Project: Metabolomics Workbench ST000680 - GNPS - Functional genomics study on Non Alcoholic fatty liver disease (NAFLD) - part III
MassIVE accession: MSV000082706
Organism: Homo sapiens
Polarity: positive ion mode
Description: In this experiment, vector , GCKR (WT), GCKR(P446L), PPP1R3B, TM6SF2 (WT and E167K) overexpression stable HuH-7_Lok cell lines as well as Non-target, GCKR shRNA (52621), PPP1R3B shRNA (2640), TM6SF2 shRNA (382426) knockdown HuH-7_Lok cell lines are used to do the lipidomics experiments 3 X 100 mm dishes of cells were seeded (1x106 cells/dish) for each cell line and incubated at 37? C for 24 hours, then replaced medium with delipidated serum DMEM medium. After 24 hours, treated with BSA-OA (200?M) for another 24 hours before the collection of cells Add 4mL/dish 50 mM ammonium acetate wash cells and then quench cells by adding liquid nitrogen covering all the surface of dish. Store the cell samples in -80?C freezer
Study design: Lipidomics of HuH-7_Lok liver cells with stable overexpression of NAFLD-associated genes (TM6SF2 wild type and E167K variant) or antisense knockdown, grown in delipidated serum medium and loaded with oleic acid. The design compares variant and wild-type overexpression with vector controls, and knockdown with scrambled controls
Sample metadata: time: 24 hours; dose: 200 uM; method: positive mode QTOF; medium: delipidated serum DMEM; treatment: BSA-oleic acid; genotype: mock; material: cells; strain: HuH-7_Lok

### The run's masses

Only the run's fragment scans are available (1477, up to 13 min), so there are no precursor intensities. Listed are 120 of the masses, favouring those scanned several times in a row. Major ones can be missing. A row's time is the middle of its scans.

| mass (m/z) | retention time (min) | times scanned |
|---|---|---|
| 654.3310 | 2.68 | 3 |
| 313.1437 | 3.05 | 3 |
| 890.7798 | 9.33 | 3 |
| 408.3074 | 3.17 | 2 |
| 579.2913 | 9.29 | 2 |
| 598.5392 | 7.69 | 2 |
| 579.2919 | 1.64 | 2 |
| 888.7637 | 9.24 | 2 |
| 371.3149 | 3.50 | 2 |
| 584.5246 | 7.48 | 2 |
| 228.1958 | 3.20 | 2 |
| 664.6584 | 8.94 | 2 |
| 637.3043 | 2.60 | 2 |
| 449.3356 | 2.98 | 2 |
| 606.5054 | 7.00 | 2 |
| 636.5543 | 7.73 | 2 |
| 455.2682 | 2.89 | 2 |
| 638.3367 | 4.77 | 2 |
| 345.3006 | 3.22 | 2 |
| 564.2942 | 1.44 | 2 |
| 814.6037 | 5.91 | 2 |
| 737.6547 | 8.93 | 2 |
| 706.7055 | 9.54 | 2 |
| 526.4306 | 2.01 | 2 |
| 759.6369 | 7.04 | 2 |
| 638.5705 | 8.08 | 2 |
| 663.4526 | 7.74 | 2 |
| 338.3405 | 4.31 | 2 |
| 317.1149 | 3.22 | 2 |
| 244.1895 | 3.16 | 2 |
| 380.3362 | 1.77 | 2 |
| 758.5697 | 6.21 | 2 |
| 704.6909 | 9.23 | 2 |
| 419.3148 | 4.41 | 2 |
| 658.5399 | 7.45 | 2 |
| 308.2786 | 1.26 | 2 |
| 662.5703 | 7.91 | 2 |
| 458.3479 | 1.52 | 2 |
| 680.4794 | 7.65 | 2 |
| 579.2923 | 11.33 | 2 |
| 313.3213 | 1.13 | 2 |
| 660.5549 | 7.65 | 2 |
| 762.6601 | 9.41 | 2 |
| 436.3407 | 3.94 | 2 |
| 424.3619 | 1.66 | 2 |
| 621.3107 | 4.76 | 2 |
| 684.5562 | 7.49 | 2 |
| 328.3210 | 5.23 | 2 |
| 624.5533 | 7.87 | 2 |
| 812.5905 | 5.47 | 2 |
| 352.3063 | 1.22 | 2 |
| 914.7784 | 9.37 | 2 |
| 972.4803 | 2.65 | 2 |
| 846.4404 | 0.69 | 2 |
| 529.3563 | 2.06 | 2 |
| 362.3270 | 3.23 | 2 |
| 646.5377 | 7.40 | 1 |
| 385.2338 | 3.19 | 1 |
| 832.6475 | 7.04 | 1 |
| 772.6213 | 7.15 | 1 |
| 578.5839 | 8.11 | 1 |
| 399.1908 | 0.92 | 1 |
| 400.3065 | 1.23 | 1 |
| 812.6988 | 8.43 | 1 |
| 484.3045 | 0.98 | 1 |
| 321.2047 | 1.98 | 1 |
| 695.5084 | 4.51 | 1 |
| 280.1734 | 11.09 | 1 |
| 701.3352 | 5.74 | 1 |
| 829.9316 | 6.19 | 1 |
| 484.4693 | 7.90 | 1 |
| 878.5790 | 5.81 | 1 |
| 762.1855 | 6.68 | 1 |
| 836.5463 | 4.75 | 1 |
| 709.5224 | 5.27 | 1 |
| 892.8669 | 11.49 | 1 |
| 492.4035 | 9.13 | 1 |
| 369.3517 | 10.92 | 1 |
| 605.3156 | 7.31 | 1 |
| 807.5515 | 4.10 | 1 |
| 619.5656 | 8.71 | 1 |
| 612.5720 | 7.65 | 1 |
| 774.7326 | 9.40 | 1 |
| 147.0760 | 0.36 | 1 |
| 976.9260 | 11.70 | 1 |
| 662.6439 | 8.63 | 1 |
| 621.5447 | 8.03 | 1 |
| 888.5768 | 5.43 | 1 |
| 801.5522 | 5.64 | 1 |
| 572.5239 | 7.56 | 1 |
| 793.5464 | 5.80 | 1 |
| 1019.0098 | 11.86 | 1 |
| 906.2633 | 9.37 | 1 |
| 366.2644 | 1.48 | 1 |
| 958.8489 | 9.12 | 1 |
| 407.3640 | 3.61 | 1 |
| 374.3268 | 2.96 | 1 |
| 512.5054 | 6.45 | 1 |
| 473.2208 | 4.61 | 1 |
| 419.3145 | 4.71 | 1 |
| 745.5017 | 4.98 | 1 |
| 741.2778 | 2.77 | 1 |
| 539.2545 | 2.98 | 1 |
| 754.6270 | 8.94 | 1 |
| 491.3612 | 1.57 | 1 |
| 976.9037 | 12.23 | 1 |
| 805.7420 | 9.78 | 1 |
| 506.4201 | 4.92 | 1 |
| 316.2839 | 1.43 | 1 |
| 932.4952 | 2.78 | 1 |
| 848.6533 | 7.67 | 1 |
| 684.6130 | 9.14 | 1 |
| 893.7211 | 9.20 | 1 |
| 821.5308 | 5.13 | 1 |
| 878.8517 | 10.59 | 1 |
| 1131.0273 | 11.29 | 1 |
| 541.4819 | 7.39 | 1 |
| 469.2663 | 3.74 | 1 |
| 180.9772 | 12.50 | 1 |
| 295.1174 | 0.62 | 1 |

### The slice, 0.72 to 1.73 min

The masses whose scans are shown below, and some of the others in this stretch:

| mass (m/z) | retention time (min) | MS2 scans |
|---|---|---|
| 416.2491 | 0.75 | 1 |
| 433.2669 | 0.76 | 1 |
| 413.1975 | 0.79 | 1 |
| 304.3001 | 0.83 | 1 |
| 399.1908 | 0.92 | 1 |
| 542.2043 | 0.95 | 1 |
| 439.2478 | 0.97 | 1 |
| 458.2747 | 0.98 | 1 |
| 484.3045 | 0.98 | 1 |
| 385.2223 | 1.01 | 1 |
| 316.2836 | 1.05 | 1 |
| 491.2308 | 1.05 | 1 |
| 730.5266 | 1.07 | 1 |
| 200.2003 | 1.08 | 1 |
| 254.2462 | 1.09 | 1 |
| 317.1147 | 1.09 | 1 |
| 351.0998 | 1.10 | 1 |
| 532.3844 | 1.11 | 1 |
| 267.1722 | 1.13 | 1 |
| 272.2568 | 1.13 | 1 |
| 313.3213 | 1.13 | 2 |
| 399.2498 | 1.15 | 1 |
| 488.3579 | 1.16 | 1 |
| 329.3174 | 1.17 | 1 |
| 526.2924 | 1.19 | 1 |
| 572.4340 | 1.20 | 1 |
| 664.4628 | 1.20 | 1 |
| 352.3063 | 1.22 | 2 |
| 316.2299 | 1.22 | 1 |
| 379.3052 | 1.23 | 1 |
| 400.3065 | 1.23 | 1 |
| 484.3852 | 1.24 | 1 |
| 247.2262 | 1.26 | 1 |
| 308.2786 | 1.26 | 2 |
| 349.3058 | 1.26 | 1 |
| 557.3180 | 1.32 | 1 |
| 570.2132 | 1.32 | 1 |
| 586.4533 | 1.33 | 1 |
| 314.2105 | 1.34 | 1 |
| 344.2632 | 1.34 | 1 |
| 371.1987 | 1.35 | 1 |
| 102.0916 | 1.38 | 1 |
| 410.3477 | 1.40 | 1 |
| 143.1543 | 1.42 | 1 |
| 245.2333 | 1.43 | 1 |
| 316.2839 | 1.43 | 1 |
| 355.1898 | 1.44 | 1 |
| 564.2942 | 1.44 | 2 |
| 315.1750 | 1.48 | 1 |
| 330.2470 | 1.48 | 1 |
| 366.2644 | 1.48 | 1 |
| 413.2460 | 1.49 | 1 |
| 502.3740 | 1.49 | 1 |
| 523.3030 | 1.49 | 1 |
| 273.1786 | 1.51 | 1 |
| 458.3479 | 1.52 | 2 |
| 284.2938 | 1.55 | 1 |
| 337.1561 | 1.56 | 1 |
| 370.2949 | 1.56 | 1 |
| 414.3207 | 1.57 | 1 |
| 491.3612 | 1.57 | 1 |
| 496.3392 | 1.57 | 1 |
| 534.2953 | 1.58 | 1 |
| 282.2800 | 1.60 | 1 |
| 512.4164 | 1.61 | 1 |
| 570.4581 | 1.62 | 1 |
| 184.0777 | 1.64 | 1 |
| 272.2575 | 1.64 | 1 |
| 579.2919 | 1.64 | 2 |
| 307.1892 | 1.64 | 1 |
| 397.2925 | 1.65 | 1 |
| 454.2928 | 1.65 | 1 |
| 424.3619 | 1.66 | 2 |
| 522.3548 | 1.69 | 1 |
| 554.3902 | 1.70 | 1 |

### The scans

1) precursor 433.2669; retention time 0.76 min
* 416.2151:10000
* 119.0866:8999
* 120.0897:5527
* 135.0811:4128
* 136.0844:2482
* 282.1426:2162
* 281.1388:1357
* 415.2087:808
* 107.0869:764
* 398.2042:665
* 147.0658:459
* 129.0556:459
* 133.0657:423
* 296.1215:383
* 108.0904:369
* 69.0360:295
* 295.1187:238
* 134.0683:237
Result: By mass alone: 135.0811 C9H11O+, 119.0866 C9H11+. No formula scored well. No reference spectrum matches.

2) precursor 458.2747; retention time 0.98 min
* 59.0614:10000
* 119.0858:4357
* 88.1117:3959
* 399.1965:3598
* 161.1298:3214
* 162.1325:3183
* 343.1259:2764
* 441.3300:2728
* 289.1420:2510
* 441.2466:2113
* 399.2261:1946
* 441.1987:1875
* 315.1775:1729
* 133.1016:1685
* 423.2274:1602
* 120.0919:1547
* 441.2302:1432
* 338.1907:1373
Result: Neutral losses: NH3 to 441.2466. By mass alone: 133.1016 C10H13+, 119.0858 C9H11+, 88.1117 C5H14N+, 59.0614 C2H7N2+. No formula scored well. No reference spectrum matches.

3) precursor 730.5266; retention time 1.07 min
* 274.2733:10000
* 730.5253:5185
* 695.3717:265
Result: Tentative composition C44H68N5O4+.
Possible structures for C44H67N5O4 [M+H]+ (probability):
  Ibrexafungerp, CC(C)C(C)C1(C)CCC2(C)C3CCC4C5(COCC4(C)C(OCC(C)(N)C(C)(C)C)C(n4ncnc4-c4ccncc4)C5)C3=CCC2(C)C1C(=O)O: 50%
  something else: 50%
Fragment ions:
  m/z 274.2733 C16H36NO2+
  m/z 730.5253 C44H68N5O4+ precursor

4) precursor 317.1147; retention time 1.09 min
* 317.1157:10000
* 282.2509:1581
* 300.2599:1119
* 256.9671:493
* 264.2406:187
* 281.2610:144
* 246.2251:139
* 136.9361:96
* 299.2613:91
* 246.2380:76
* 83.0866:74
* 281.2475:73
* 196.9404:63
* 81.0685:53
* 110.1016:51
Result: Tentative composition C14H22O6P+. May be an in-source fragment.

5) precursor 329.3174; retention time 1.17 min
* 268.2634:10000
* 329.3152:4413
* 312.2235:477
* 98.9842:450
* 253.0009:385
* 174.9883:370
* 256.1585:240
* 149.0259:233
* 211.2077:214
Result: Tentatively N,N-dimethyl-3-(tetradecanoylamino)propan-1-amine oxide, CCCCCCCCCCCCCC(=O)NCCC[N+](C)(C)[O-] or a related isomer (C19H40N2O2, [M+H]+). Class: Fatty Acyls.
Fragment ions:
  m/z 268.2634 C17H34NO+ (C2H7NO lost)
  m/z 329.3152 C19H41N2O2+ precursor

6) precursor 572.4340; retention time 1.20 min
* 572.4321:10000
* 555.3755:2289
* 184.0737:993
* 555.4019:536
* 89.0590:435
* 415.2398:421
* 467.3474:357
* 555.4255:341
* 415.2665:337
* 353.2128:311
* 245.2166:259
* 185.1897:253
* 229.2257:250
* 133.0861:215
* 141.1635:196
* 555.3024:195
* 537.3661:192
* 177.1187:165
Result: By mass alone: 141.1635 C10H21+, 89.0590 C4H9O2+. Possible markers: 89.0590 (polyethylene glycol unit). No formula scored well. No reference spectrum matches.

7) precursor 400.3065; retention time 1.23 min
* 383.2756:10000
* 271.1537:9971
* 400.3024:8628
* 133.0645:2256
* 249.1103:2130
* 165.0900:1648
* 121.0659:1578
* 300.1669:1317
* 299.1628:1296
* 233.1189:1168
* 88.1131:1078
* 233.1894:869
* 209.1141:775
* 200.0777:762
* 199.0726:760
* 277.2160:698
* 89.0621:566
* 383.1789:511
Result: By mass alone: 121.0659 C8H9O+, 88.1131 C5H14N+. No formula scored well. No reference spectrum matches.

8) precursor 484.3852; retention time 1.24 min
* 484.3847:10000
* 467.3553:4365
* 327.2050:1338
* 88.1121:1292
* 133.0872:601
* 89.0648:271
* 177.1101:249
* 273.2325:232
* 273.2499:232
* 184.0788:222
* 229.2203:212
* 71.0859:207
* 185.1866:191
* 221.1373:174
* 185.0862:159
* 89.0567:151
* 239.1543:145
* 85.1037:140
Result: Ion formula C24H54NO8+; adduct and structure open. Class: Organooxygen compounds. A better scan would help confirm this.
Fragment ions:
  m/z 71.0859 C5H11+
  m/z 467.3553 C24H51O8+ (NH3 lost)
  m/z 484.3847 C24H54NO8+ precursor

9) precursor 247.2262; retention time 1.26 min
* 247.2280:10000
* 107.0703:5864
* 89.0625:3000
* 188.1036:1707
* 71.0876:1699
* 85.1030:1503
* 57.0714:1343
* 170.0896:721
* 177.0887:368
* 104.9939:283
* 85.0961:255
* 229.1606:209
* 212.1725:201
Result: Tentative composition C14H31O3+. A better scan would help confirm this.

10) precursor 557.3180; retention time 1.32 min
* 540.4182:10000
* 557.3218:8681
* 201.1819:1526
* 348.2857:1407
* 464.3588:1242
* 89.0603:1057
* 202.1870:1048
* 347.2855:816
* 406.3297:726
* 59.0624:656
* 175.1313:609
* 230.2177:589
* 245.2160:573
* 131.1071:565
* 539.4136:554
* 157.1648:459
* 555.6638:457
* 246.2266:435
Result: By mass alone: 131.1071 C7H15O2+, 89.0603 C4H9O2+. No formula scored well. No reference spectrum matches.

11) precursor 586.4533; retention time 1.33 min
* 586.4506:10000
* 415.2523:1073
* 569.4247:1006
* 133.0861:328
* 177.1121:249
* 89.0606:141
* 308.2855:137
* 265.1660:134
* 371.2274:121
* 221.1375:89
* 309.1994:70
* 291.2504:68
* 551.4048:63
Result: Tentatively CCCCCCCCCCCOCCOCCOCCOCCOCCOCCOCCOCCOCCO or a related isomer (C29H60O10, [M+NH4]+). Class: Organooxygen compounds.
Possible structures for C29H60O10 [M+NH4]+ (probability):
  CCCCCCCCCCCOCCOCCOCCOCCOCCOCCOCCOCCOCCO: 24%
  CCCCCCCCCC(C)OCCOCCOCCOCCOCCOCCOCCOCCOCCO (in silico): 5%
  something else: 71%
Fragment ions:
  m/z 89.0606 C4H9O2+
  m/z 133.0861 C6H13O3+
  m/z 177.1121 C8H17O4+
  m/z 221.1375 C10H21O5+
  m/z 265.1660 C12H25O6+
  m/z 371.2274 C16H35O9+
  m/z 415.2523 C18H39O10+
  m/z 569.4247 C29H61O10+ (NH3 lost)
  m/z 586.4506 C29H64NO10+ precursor

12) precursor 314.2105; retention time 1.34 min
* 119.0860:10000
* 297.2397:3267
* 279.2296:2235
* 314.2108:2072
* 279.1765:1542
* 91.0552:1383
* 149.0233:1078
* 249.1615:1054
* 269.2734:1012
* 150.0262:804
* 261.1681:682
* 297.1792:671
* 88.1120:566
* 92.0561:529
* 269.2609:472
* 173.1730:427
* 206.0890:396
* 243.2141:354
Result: By mass alone: 119.0860 C9H11+, 91.0552 C7H7+, 88.1120 C5H14N+. No formula scored well. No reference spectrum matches.

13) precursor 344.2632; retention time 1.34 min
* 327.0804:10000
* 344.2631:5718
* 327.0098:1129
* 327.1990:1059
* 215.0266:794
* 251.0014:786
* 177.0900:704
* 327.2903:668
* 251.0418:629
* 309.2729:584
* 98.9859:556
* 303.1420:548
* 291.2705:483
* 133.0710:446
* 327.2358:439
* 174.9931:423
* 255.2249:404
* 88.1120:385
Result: Tentative composition C19H38NO2S+. Some main peaks are unassigned, so the spectrum may be mixed.

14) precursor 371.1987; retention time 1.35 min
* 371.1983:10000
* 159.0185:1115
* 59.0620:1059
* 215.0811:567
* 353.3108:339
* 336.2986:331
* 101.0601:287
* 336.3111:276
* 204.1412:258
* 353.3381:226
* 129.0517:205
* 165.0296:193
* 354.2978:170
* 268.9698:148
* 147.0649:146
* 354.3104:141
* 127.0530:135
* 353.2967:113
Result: By mass alone: 101.0601 C5H9O2+. No formula scored well. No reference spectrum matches.

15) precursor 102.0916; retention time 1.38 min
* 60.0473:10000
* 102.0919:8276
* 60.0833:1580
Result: Tentative composition C5H12NO+.

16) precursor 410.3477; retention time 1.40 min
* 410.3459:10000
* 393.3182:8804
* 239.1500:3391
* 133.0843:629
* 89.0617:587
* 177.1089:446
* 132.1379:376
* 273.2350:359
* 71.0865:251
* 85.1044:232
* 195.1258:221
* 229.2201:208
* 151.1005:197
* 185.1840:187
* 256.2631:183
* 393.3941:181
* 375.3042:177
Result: Ion formula C21H48NO6+; adduct and structure open. A better scan would help confirm this.

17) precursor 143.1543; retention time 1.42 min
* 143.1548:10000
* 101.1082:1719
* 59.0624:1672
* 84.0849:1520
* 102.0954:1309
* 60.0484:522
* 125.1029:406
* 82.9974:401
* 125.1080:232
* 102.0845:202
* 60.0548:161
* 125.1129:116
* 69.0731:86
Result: Tentative composition C8H19N2+. Another ion of the same compound would help confirm this.

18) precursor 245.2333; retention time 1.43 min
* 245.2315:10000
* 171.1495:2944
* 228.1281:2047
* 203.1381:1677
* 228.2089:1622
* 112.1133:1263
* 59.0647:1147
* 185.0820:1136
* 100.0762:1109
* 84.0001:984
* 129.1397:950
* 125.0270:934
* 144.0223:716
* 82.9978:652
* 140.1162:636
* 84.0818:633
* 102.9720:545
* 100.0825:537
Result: By mass alone: 129.1397 C7H17N2+, 100.0762 C5H10NO+, 84.0818 C5H10N+. Possible markers: 84.0818 (lysine or pipecolate immonium). No formula scored well. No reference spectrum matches.

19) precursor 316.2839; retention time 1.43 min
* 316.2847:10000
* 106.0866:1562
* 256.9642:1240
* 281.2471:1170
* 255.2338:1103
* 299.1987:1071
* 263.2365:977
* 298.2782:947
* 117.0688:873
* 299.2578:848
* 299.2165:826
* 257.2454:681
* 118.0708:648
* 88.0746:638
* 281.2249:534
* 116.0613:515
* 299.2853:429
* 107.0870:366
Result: Ion formula C18H38NO3+; adduct and structure open.

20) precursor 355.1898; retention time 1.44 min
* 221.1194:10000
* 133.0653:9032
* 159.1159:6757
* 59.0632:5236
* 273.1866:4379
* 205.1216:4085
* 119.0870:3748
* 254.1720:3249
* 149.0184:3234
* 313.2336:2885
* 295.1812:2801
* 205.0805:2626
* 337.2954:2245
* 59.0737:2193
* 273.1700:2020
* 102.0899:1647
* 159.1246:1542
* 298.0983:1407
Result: Ion C22H27O4+, likely [M+H]+ of C22H26O4; structure open.

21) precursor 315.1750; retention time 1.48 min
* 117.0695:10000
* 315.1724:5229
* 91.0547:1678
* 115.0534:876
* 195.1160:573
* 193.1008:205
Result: Tentative composition C23H23O+.
Fragment ions:
  m/z 91.0547 C7H7+
  m/z 115.0534 C9H7+
  m/z 117.0695 C9H9+
  m/z 195.1160 C15H15+
  m/z 315.1724 C23H23O+ precursor

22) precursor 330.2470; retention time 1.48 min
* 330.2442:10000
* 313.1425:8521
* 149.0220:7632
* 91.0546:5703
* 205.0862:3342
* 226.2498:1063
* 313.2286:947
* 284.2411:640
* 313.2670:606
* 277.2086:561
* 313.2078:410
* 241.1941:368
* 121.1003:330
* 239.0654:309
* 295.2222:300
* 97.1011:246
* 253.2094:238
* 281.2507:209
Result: Ion formula C18H36NO2S+; adduct and structure open. Some main peaks are unassigned, so the spectrum may be mixed.

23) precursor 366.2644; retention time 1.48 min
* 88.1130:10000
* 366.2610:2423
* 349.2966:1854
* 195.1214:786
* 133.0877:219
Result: Tentative composition C21H36NO4+.
Fragment ions:
  m/z 88.1130 C5H14N+
  m/z 366.2610 C21H36NO4+ precursor

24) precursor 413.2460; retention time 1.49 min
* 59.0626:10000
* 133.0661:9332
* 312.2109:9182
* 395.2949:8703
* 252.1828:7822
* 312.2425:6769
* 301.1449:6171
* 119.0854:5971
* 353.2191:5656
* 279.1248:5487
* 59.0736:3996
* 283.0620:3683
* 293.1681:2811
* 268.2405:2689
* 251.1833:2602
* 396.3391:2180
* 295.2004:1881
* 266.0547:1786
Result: By mass alone: 119.0854 C9H11+. No formula scored well. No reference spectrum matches.

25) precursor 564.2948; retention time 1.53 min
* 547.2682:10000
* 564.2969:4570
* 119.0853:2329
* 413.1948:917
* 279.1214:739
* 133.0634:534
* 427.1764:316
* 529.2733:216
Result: Tentative composition C33H42NO7+.
Fragment ions:
  m/z 119.0853 C9H11+
  m/z 279.1214 C15H19O5+
  m/z 413.1948 C24H29O6+
  m/z 547.2682 C33H39O7+ (NH3 lost)
  m/z 564.2969 C33H42NO7+ precursor

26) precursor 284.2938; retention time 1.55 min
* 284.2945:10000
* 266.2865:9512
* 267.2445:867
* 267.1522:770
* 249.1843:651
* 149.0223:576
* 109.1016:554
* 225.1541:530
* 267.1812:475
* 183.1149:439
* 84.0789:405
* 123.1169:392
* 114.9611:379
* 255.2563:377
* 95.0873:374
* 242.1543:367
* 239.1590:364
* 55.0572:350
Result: Ion formula C18H38NO+; adduct and structure open.

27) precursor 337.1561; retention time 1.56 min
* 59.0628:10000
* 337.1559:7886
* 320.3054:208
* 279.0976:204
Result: Tentative composition C23H22NaO+. Another ion of the same compound would help confirm this.

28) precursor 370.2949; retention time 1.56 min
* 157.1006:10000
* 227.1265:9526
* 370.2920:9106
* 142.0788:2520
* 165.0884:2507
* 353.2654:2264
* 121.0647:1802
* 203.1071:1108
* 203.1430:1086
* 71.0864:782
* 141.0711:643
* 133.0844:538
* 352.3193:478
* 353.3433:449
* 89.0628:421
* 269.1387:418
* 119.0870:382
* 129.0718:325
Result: Ranked ion formulas (unconfirmed): C21H40NO4+ 0.91. The first would be C21H36O4 as [M+NH4]+. Assuming C21H40NO4+: fragments: 227.1265 C12H19O4+, 203.1430 C14H19O+, 203.1071 C13H15O2+, 157.1006 C12H13+, 121.0647 C8H9O+, 71.0864 C5H11+. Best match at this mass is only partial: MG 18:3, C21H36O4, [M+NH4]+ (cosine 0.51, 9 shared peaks).

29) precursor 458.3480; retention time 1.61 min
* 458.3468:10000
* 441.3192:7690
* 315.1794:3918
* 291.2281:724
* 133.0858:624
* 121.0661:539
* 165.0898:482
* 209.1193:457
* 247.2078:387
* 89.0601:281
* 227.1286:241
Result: Ion C25H48NO6+, likely [M+NH4]+ of C25H44O6; structure open. Class: Benzene and substituted derivatives.
Possible structures for C25H44O6 [M+NH4]+ (probability):
  CCCCCCC(C)(C)c1ccc(OCCOCCOCCOCCOCCO)cc1: 50%
  CCCCCCCCCc1ccc(OCCOCCOCCOCCOCCO)cc1: 6%
  CCC(C)CCC(CC)c1ccc(OCCOCCOCCOCCOCCO)cc1: 4%
  CCCCCC(C)(CC)c1ccc(OCCOCCOCCOCCOCCO)cc1: 4%
  something else: 36%
Fragment ions:
  m/z 165.0898 C10H13O2+
  m/z 315.1794 C16H27O6+
  m/z 441.3192 C25H45O6+ (NH3 lost)
  m/z 458.3468 C25H48NO6+ precursor

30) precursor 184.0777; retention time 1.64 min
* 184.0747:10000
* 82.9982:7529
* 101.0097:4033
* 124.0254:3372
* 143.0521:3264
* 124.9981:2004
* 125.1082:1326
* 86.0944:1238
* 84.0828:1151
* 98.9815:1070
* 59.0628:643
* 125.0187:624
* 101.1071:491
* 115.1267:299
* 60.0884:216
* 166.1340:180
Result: No formula scored well. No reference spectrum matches.

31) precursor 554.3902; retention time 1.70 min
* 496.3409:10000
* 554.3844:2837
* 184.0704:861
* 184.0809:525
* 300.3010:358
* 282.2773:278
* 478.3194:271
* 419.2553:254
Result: No formula scored well. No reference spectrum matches.

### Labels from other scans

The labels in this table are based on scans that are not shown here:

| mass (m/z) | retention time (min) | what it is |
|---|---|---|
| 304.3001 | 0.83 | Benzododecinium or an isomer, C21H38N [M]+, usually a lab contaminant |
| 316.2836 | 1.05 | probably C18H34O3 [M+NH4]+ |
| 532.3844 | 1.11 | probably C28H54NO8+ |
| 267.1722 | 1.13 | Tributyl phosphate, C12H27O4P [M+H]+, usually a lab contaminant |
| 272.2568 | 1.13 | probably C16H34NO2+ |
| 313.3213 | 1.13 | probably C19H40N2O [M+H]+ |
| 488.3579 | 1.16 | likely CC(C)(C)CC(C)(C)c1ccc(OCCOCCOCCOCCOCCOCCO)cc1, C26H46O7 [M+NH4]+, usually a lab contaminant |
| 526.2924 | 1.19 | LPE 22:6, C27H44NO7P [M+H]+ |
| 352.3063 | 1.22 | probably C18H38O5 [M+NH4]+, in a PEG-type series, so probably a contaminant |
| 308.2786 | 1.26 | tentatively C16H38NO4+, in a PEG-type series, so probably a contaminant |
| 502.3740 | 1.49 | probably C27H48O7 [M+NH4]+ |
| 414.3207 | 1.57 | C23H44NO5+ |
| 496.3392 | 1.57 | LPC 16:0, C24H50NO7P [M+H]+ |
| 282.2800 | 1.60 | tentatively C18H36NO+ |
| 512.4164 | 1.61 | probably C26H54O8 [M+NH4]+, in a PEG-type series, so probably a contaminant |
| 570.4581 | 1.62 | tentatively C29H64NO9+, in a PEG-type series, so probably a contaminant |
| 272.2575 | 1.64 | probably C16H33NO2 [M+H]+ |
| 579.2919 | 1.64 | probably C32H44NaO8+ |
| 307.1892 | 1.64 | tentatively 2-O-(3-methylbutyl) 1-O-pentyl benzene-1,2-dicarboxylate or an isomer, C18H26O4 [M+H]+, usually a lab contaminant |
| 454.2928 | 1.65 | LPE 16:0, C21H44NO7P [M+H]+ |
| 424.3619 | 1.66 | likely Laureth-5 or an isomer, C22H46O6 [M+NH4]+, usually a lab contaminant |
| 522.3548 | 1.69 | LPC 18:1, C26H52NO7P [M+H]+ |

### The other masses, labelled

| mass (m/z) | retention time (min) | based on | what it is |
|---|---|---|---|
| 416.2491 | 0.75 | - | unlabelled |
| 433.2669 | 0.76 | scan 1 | unlabelled |
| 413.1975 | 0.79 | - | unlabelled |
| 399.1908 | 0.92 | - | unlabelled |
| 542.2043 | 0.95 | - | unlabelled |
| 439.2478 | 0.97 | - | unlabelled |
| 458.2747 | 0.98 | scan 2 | unlabelled |
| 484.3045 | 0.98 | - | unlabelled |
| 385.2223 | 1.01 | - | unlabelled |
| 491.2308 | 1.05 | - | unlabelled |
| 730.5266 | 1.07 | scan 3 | tentatively C44H68N5O4+ |
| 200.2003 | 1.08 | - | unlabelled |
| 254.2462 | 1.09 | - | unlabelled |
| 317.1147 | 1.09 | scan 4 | tentatively C14H22O6P+ |
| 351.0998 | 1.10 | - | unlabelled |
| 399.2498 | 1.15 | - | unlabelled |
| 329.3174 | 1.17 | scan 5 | tentatively N,N-dimethyl-3-(tetradecanoylamino)propan-1-amine oxide or an isomer, C19H40N2O2 [M+H]+, usually a lab contaminant |
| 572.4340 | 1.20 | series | probably a PEG-type polymer or detergent, one of a series 44.026 Da apart in neutral mass |
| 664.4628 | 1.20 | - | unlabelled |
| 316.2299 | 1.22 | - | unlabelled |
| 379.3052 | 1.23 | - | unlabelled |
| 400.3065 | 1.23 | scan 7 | unlabelled |
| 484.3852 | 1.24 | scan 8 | probably C24H54NO8+, in a PEG-type series, so probably a contaminant |
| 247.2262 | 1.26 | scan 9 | tentatively C14H31O3+ |
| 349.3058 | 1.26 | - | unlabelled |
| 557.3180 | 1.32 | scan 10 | unlabelled |
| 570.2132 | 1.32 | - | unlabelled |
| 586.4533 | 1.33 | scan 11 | tentatively CCCCCCCCCCCOCCOCCOCCOCCOCCOCCOCCOCCOCCO or an isomer, C29H60O10 [M+NH4]+, usually a lab contaminant |
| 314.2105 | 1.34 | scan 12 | unlabelled |
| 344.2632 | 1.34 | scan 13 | tentatively C19H38NO2S+ (the spectrum may be mixed) |
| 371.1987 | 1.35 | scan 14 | unlabelled |
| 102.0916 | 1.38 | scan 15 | tentatively C5H12NO+ |
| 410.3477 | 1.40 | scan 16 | probably C21H48NO6+ |
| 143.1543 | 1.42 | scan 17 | tentatively C8H19N2+ |
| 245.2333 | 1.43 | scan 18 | unlabelled |
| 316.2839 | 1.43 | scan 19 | probably C18H38NO3+ |
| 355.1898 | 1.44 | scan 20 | probably C22H26O4 [M+H]+ |
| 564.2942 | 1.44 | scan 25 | tentatively C33H42NO7+ |
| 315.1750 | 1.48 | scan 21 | tentatively C23H23O+ |
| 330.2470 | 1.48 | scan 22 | probably C18H36NO2S+ (the spectrum may be mixed) |
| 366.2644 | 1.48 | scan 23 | tentatively C21H36NO4+ |
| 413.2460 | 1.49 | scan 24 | unlabelled |
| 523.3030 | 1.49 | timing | probably [M+K]+ of the molecule that gives 502.3740 (C27H48O7) |
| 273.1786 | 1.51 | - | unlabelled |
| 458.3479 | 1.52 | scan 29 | probably C25H44O6 [M+NH4]+ |
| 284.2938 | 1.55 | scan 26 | probably C18H38NO+ |
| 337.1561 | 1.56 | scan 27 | tentatively C23H22NaO+ |
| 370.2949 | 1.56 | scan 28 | unlabelled |
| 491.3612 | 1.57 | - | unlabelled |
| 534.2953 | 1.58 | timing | probably [M+K]+ of the molecule that gives 496.3392 (LPC 16:0) |
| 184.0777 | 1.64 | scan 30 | unlabelled |
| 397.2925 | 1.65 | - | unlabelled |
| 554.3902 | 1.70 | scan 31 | unlabelled |

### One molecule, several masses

- At 1.49 min, 2 masses probably come from one molecule, C27H48O7: 502.3740 [M+NH4]+ and 523.3030 [M+K]+.
- At 1.57 min, 2 masses probably come from one molecule, LPC 16:0 (C24H50NO7P): 496.3392 [M+H]+ and 534.2953 [M+K]+.